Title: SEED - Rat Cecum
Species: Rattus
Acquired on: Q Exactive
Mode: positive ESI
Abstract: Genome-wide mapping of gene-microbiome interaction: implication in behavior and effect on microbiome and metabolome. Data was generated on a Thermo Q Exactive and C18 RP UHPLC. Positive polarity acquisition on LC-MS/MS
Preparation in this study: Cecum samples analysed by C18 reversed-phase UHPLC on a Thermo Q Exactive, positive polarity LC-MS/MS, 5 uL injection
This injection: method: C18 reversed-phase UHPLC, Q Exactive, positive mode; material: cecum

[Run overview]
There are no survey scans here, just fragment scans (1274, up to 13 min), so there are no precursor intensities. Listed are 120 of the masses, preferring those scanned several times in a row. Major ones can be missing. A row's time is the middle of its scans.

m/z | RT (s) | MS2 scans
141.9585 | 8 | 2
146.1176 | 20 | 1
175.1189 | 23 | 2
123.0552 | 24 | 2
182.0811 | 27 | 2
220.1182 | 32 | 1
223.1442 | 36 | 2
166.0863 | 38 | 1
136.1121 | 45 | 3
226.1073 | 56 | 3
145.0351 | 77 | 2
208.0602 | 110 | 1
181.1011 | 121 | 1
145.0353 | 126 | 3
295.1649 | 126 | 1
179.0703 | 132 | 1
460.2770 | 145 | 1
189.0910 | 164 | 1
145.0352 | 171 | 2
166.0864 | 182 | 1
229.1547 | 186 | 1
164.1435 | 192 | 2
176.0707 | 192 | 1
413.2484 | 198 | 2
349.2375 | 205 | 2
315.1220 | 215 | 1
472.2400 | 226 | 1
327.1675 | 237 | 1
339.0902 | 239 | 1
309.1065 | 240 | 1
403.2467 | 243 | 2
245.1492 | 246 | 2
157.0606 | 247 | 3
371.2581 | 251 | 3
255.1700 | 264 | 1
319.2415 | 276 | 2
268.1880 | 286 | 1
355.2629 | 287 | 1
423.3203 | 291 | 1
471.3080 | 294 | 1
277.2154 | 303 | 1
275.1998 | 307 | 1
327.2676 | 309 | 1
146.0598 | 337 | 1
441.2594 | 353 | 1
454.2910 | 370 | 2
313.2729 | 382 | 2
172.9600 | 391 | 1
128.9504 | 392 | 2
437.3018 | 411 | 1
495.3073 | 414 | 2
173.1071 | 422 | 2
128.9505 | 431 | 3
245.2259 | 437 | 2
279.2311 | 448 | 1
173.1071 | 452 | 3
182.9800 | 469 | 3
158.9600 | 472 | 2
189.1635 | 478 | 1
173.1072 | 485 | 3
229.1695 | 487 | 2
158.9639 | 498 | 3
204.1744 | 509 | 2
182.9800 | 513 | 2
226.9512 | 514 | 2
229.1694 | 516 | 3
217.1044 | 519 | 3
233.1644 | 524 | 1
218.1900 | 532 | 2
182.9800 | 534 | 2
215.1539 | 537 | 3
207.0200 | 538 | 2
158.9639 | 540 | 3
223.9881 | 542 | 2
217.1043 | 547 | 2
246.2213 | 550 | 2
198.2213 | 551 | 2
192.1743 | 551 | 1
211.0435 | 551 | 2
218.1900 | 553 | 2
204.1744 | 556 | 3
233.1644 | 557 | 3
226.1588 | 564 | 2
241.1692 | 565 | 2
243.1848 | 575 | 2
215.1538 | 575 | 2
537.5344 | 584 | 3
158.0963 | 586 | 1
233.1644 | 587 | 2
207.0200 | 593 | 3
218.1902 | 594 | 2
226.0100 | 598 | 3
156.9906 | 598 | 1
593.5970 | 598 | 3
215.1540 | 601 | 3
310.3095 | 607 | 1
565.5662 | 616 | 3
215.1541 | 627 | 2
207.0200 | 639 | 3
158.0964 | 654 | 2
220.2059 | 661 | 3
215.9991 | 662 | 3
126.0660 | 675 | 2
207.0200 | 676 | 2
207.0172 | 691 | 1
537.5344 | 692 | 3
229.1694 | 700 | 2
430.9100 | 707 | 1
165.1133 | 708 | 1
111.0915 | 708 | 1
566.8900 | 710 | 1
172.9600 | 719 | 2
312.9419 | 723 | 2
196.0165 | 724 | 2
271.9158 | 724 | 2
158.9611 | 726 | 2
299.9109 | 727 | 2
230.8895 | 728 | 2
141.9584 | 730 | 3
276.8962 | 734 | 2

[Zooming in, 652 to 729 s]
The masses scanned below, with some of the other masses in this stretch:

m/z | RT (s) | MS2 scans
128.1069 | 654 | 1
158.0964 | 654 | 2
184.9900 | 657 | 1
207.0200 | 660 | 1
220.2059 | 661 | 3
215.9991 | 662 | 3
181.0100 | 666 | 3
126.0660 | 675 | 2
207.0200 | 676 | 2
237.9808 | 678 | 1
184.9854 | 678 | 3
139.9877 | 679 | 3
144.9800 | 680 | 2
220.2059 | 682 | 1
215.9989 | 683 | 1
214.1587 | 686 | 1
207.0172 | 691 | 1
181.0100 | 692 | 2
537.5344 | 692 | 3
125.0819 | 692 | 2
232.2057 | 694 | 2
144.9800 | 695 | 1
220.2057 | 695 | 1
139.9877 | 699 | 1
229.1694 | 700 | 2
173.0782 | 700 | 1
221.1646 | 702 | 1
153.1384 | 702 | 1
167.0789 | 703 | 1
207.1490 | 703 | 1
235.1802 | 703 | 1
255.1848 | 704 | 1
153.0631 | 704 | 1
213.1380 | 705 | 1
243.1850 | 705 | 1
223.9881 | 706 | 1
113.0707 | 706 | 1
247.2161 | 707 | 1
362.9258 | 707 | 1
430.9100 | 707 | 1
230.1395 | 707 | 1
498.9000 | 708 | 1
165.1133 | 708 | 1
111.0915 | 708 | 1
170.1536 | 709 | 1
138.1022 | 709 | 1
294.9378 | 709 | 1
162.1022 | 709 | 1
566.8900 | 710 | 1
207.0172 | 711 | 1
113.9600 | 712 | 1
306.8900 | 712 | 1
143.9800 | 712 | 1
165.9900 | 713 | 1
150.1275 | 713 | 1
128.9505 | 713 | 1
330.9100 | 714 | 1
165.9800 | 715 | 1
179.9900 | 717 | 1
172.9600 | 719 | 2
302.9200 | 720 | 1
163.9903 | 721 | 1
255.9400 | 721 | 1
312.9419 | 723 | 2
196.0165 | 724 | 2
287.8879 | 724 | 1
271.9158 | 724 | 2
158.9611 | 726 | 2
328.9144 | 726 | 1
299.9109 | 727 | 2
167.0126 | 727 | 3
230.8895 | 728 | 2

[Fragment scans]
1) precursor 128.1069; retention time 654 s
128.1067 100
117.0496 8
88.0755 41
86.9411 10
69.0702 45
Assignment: Ion C7H14NO+, likely [M+H]+ of C7H13NO; structure open. (p = 0.88).
Fragment ions: 128.1067: C7H14NO+ (precursor); 88.0755: C4H10NO+ (loss of C3H4); 69.0702: C5H9+ (loss of C2H5NO)

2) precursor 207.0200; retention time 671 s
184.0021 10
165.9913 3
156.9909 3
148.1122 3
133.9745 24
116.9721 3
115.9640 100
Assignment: Reads as inorganic or metal-containing ion. A better scan would help confirm this. (p = 0.78)

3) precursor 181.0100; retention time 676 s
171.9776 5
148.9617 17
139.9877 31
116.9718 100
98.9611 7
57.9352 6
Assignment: Reads as inorganic or metal-containing ion. (p = 0.80)

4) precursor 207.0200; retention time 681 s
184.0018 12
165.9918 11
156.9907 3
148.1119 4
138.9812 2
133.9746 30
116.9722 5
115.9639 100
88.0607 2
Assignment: Reads as inorganic or metal-containing ion. A better scan would help confirm this. (p = 0.78)

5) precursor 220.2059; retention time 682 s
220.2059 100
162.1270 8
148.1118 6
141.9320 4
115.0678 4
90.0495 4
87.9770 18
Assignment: Best ion formula, uncertain: C15H26N+. A better scan would help confirm this.

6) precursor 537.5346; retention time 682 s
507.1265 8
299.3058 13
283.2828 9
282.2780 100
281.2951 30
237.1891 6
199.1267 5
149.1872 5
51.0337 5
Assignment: Tentatively N-[2-(hexadecanoylamino)ethyl]hexadecanamide, CCCCCCCCCCCCCCCC(=O)NCCNC(=O)CCCCCCCCCCCCCCC or a related isomer (C34H68N2O2, [M+H]+). (p = 0.67). Class: Fatty Acyls.
Fragment ions: 299.3058: C18H39N2O+; 282.2780: C18H36NO+; 281.2951: C18H37N2+

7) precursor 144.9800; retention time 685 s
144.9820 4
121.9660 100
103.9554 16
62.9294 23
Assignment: Reads as inorganic or metal-containing ion. A better scan would help confirm this. (p = 0.78)

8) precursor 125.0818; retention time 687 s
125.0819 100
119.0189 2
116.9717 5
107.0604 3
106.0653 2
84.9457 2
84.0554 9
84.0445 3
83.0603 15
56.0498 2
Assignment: Best ion formula, uncertain: C5H9N4+. (p = 0.88).
Fragment ions: 125.0819: C5H9N4+ (precursor); 84.0554: C3H6N3+ (loss of C2H3N); 83.0603: C4H7N2+ (loss of CH2N2); 56.0498: C3H6N+ (loss of C2H3N3)

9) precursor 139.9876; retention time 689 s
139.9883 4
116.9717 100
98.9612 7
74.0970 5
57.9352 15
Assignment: Reads as inorganic or metal-containing ion. (p = 0.80)

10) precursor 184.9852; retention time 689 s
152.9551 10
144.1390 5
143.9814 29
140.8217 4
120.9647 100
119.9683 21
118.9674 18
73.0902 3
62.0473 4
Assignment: Reads as inorganic or metal-containing ion. (p = 0.80)

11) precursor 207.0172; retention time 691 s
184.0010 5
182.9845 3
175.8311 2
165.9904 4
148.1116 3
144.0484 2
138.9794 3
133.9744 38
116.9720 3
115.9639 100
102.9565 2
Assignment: Reads as inorganic or metal-containing ion. (p = 0.80)

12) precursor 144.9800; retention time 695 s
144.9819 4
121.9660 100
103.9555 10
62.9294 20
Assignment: Reads as inorganic or metal-containing ion. A better scan would help confirm this. (p = 0.78)

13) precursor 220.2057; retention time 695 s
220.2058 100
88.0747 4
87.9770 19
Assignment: Best ion formula, uncertain: C15H26N+. A better scan would help confirm this.

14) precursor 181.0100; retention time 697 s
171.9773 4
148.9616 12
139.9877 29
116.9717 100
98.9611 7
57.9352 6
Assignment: Reads as inorganic or metal-containing ion. (p = 0.80)

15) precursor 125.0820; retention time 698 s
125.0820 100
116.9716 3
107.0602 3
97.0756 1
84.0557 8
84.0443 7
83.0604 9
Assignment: Best ion formula, uncertain: C5H9N4+. (p = 0.88).
Fragment ions: 125.0820: C5H9N4+ (precursor); 84.0557: C3H6N3+ (loss of C2H3N); 83.0604: C4H7N2+ (loss of CH2N2)

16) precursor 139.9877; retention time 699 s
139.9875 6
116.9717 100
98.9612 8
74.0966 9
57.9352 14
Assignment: Reads as inorganic or metal-containing ion. (p = 0.80)

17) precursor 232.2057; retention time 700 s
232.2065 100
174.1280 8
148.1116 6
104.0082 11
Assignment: Best ion formula, uncertain: C16H26N+. (p = 0.80).
Fragment ions: 232.2065: C16H26N+ (precursor); 174.1280: C12H16N+ (loss of C4H10); 148.1116: C10H14N+ (loss of C6H12)

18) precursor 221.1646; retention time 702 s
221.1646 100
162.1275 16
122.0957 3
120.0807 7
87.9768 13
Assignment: Ion formula C13H21N2O+; adduct and structure open. (p = 0.96).
Fragment ions: 221.1646: C13H21N2O+ (precursor); 162.1275: C11H16N+ (loss of C2H5NO); 122.0957: C8H12N+ (loss of C5H9NO); 120.0807: C8H10N+

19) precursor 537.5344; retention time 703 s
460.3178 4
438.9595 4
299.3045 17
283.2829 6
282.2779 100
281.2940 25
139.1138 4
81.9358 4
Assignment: Tentatively N-[2-(hexadecanoylamino)ethyl]hexadecanamide, CCCCCCCCCCCCCCCC(=O)NCCNC(=O)CCCCCCCCCCCCCCC or a related isomer (C34H68N2O2, [M+H]+). (p = 0.68).
Fragment ions: 299.3045: C18H39N2O+; 282.2779: C18H36NO+; 281.2940: C18H37N2+

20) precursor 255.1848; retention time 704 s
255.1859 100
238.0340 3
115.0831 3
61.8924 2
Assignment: Ion formula C17H23N2+; adduct and structure open. A better scan would help confirm this.

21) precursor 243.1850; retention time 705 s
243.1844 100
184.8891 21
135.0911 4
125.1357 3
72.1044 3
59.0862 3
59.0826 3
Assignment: Fragments with one fitting formula: 135.0911 C8H11N2+, 59.0862 C4H11+.

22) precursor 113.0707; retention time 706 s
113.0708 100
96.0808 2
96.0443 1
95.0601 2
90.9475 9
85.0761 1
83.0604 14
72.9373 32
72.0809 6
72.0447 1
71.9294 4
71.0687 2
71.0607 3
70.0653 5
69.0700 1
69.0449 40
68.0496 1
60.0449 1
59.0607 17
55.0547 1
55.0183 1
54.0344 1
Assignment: Ion C5H9N2O+, likely [M+H]+ of C5H8N2O; structure open. (p = 0.90).
Fragment ions: 113.0708: C5H9N2O+ (precursor); 83.0604: C4H7N2+ (loss of CH2O); 71.0607: C3H7N2+ (loss of C2H2O); 70.0653: C4H8N+ (loss of HNCO); 69.0449: C3H5N2+ (loss of C2H4O); 59.0607: C2H7N2+ (loss of C3H2O)
Ranked candidates for C5H8N2O [M+H]+: OCCn1ccnc1: 18%; something else: 82%

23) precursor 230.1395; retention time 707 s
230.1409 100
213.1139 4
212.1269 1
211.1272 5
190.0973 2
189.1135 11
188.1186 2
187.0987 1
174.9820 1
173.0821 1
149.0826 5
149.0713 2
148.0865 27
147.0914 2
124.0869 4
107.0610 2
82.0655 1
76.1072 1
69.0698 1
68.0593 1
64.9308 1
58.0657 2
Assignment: Ion formula C12H16N5+; adduct and structure open. (p = 0.99).
Fragment ions: 230.1409: C12H16N5+ (precursor); 213.1139: C12H13N4+ (loss of NH3); 189.1135: C10H13N4+ (loss of C2H3N); 188.1186: C11H14N3+ (loss of CH2N2); 173.0821: C9H9N4+ (loss of C3H7N); 149.0826: C7H9N4+ (loss of C5H7N); 148.0865: C8H10N3+ (loss of C4H6N2); 147.0914: C9H11N2+ (loss of C3H5N3); 124.0869: C6H10N3+; 107.0610: C6H7N2+; 69.0698: C5H9+; 58.0657: C3H8N+

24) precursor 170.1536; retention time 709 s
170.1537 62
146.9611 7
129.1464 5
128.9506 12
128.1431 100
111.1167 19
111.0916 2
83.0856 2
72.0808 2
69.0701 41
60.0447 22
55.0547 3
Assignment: Ion formula C10H20NO+; adduct and structure open. (p = 1.00).
Fragment ions: 170.1537: C10H20NO+ (precursor); 128.1431: C8H18N+ (loss of C2H2O); 111.1167: C8H15+ (loss of C2H5NO); 69.0701: C5H9+; 60.0447: C2H6NO+

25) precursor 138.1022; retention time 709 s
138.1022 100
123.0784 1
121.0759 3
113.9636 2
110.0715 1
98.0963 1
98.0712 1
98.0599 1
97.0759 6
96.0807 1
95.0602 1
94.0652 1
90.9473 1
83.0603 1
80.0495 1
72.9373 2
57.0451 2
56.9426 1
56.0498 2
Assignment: Ion formula C7H12N3+; adduct and structure open. (p = 1.00).
Fragment ions: 138.1022: C7H12N3+ (precursor); 121.0759: C7H9N2+ (loss of NH3); 110.0715: C5H8N3+ (loss of C2H4); 98.0963: C6H12N+ (loss of CN2); 98.0712: C4H8N3+ (loss of C3H4); 97.0759: C5H9N2+ (loss of C2H3N); 96.0807: C6H10N+ (loss of CH2N2); 95.0602: C5H7N2+ (loss of C2H5N); 94.0652: C6H8N+ (loss of CH4N2); 83.0603: C4H7N2+ (loss of C3H5N); 80.0495: C5H6N+ (loss of C2H6N2); 57.0451: C2H5N2+ (loss of C5H7N); 56.0498: C3H6N+ (loss of C4H6N2)

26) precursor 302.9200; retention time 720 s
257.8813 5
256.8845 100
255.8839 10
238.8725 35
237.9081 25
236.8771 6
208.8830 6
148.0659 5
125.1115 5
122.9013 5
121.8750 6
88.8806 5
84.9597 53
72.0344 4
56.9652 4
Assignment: Reads as inorganic or metal-containing ion. (p = 0.80)

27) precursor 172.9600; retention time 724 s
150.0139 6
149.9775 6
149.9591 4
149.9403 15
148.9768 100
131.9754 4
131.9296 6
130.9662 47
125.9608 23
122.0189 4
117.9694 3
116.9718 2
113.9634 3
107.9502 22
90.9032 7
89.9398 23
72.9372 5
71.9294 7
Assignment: Reads as inorganic or metal-containing ion. (p = 0.80)

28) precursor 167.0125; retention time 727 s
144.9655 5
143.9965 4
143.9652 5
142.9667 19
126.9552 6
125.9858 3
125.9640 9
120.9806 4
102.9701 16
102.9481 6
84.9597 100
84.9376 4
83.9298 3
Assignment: Reads as inorganic or metal-containing ion. (p = 0.80)

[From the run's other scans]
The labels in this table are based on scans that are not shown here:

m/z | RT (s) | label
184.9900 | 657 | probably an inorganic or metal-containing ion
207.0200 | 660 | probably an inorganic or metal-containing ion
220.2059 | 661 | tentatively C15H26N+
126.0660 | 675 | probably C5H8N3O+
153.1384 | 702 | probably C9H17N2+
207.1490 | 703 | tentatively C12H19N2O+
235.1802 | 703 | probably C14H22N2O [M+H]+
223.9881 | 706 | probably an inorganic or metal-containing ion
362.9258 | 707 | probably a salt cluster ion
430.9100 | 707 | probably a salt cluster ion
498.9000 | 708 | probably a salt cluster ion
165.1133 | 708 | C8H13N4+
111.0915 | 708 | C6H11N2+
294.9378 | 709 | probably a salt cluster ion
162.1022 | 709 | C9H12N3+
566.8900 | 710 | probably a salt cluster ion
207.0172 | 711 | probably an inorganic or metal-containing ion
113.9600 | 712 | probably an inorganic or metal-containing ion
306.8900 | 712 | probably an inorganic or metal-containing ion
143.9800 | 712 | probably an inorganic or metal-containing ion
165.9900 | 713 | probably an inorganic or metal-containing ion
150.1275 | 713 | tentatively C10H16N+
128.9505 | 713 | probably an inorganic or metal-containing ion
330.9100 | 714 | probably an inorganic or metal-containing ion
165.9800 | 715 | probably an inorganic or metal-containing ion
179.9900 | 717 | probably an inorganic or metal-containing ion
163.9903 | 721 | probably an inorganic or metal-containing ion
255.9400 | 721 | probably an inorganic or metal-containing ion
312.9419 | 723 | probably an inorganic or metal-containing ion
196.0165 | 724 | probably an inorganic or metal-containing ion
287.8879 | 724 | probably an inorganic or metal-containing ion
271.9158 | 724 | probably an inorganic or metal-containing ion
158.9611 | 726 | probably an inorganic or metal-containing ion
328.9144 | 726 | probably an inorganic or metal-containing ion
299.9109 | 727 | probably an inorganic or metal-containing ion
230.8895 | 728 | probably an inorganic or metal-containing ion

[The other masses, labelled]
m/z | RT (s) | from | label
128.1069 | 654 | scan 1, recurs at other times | probably C7H13NO [M+H]+ (perhaps background, or a peak's tail)
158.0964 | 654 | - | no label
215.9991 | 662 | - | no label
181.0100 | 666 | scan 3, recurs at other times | probably an inorganic or metal-containing ion (perhaps background, or a peak's tail)
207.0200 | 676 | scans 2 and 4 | probably an inorganic or metal-containing ion
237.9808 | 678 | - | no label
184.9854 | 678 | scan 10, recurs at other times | probably an inorganic or metal-containing ion (perhaps background, or a peak's tail)
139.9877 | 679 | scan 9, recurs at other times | probably an inorganic or metal-containing ion (perhaps background, or a peak's tail)
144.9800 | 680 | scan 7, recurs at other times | probably an inorganic or metal-containing ion (perhaps background, or a peak's tail)
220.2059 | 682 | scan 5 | tentatively C15H26N+
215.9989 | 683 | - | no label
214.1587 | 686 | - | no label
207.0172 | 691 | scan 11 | probably an inorganic or metal-containing ion
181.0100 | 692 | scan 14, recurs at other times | probably an inorganic or metal-containing ion (perhaps background, or a peak's tail)
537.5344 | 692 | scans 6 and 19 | tentatively N-[2-(hexadecanoylamino)ethyl]hexadecanamide or an isomer, C34H68N2O2 [M+H]+, usually a lab contaminant
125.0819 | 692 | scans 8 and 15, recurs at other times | tentatively C5H9N4+ (perhaps background, or a peak's tail)
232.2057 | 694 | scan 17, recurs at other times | tentatively C16H26N+ (perhaps background, or a peak's tail)
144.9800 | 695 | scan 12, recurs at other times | probably an inorganic or metal-containing ion (perhaps background, or a peak's tail)
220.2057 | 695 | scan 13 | tentatively C15H26N+
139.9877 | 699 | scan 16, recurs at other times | probably an inorganic or metal-containing ion (perhaps background, or a peak's tail)
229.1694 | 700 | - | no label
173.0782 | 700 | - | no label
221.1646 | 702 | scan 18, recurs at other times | C13H21N2O+ (perhaps background, or a peak's tail)
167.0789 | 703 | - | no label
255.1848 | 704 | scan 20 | probably C17H23N2+
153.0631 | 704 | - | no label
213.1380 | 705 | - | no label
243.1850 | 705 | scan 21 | no label
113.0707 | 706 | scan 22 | probably C5H8N2O [M+H]+
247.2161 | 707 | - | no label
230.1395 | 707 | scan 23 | C12H16N5+
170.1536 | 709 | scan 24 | C10H20NO+
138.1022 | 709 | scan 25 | C7H12N3+
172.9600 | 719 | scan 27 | probably an inorganic or metal-containing ion
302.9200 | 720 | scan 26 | probably an inorganic or metal-containing ion
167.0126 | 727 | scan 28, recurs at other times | probably an inorganic or metal-containing ion (perhaps background, or a peak's tail)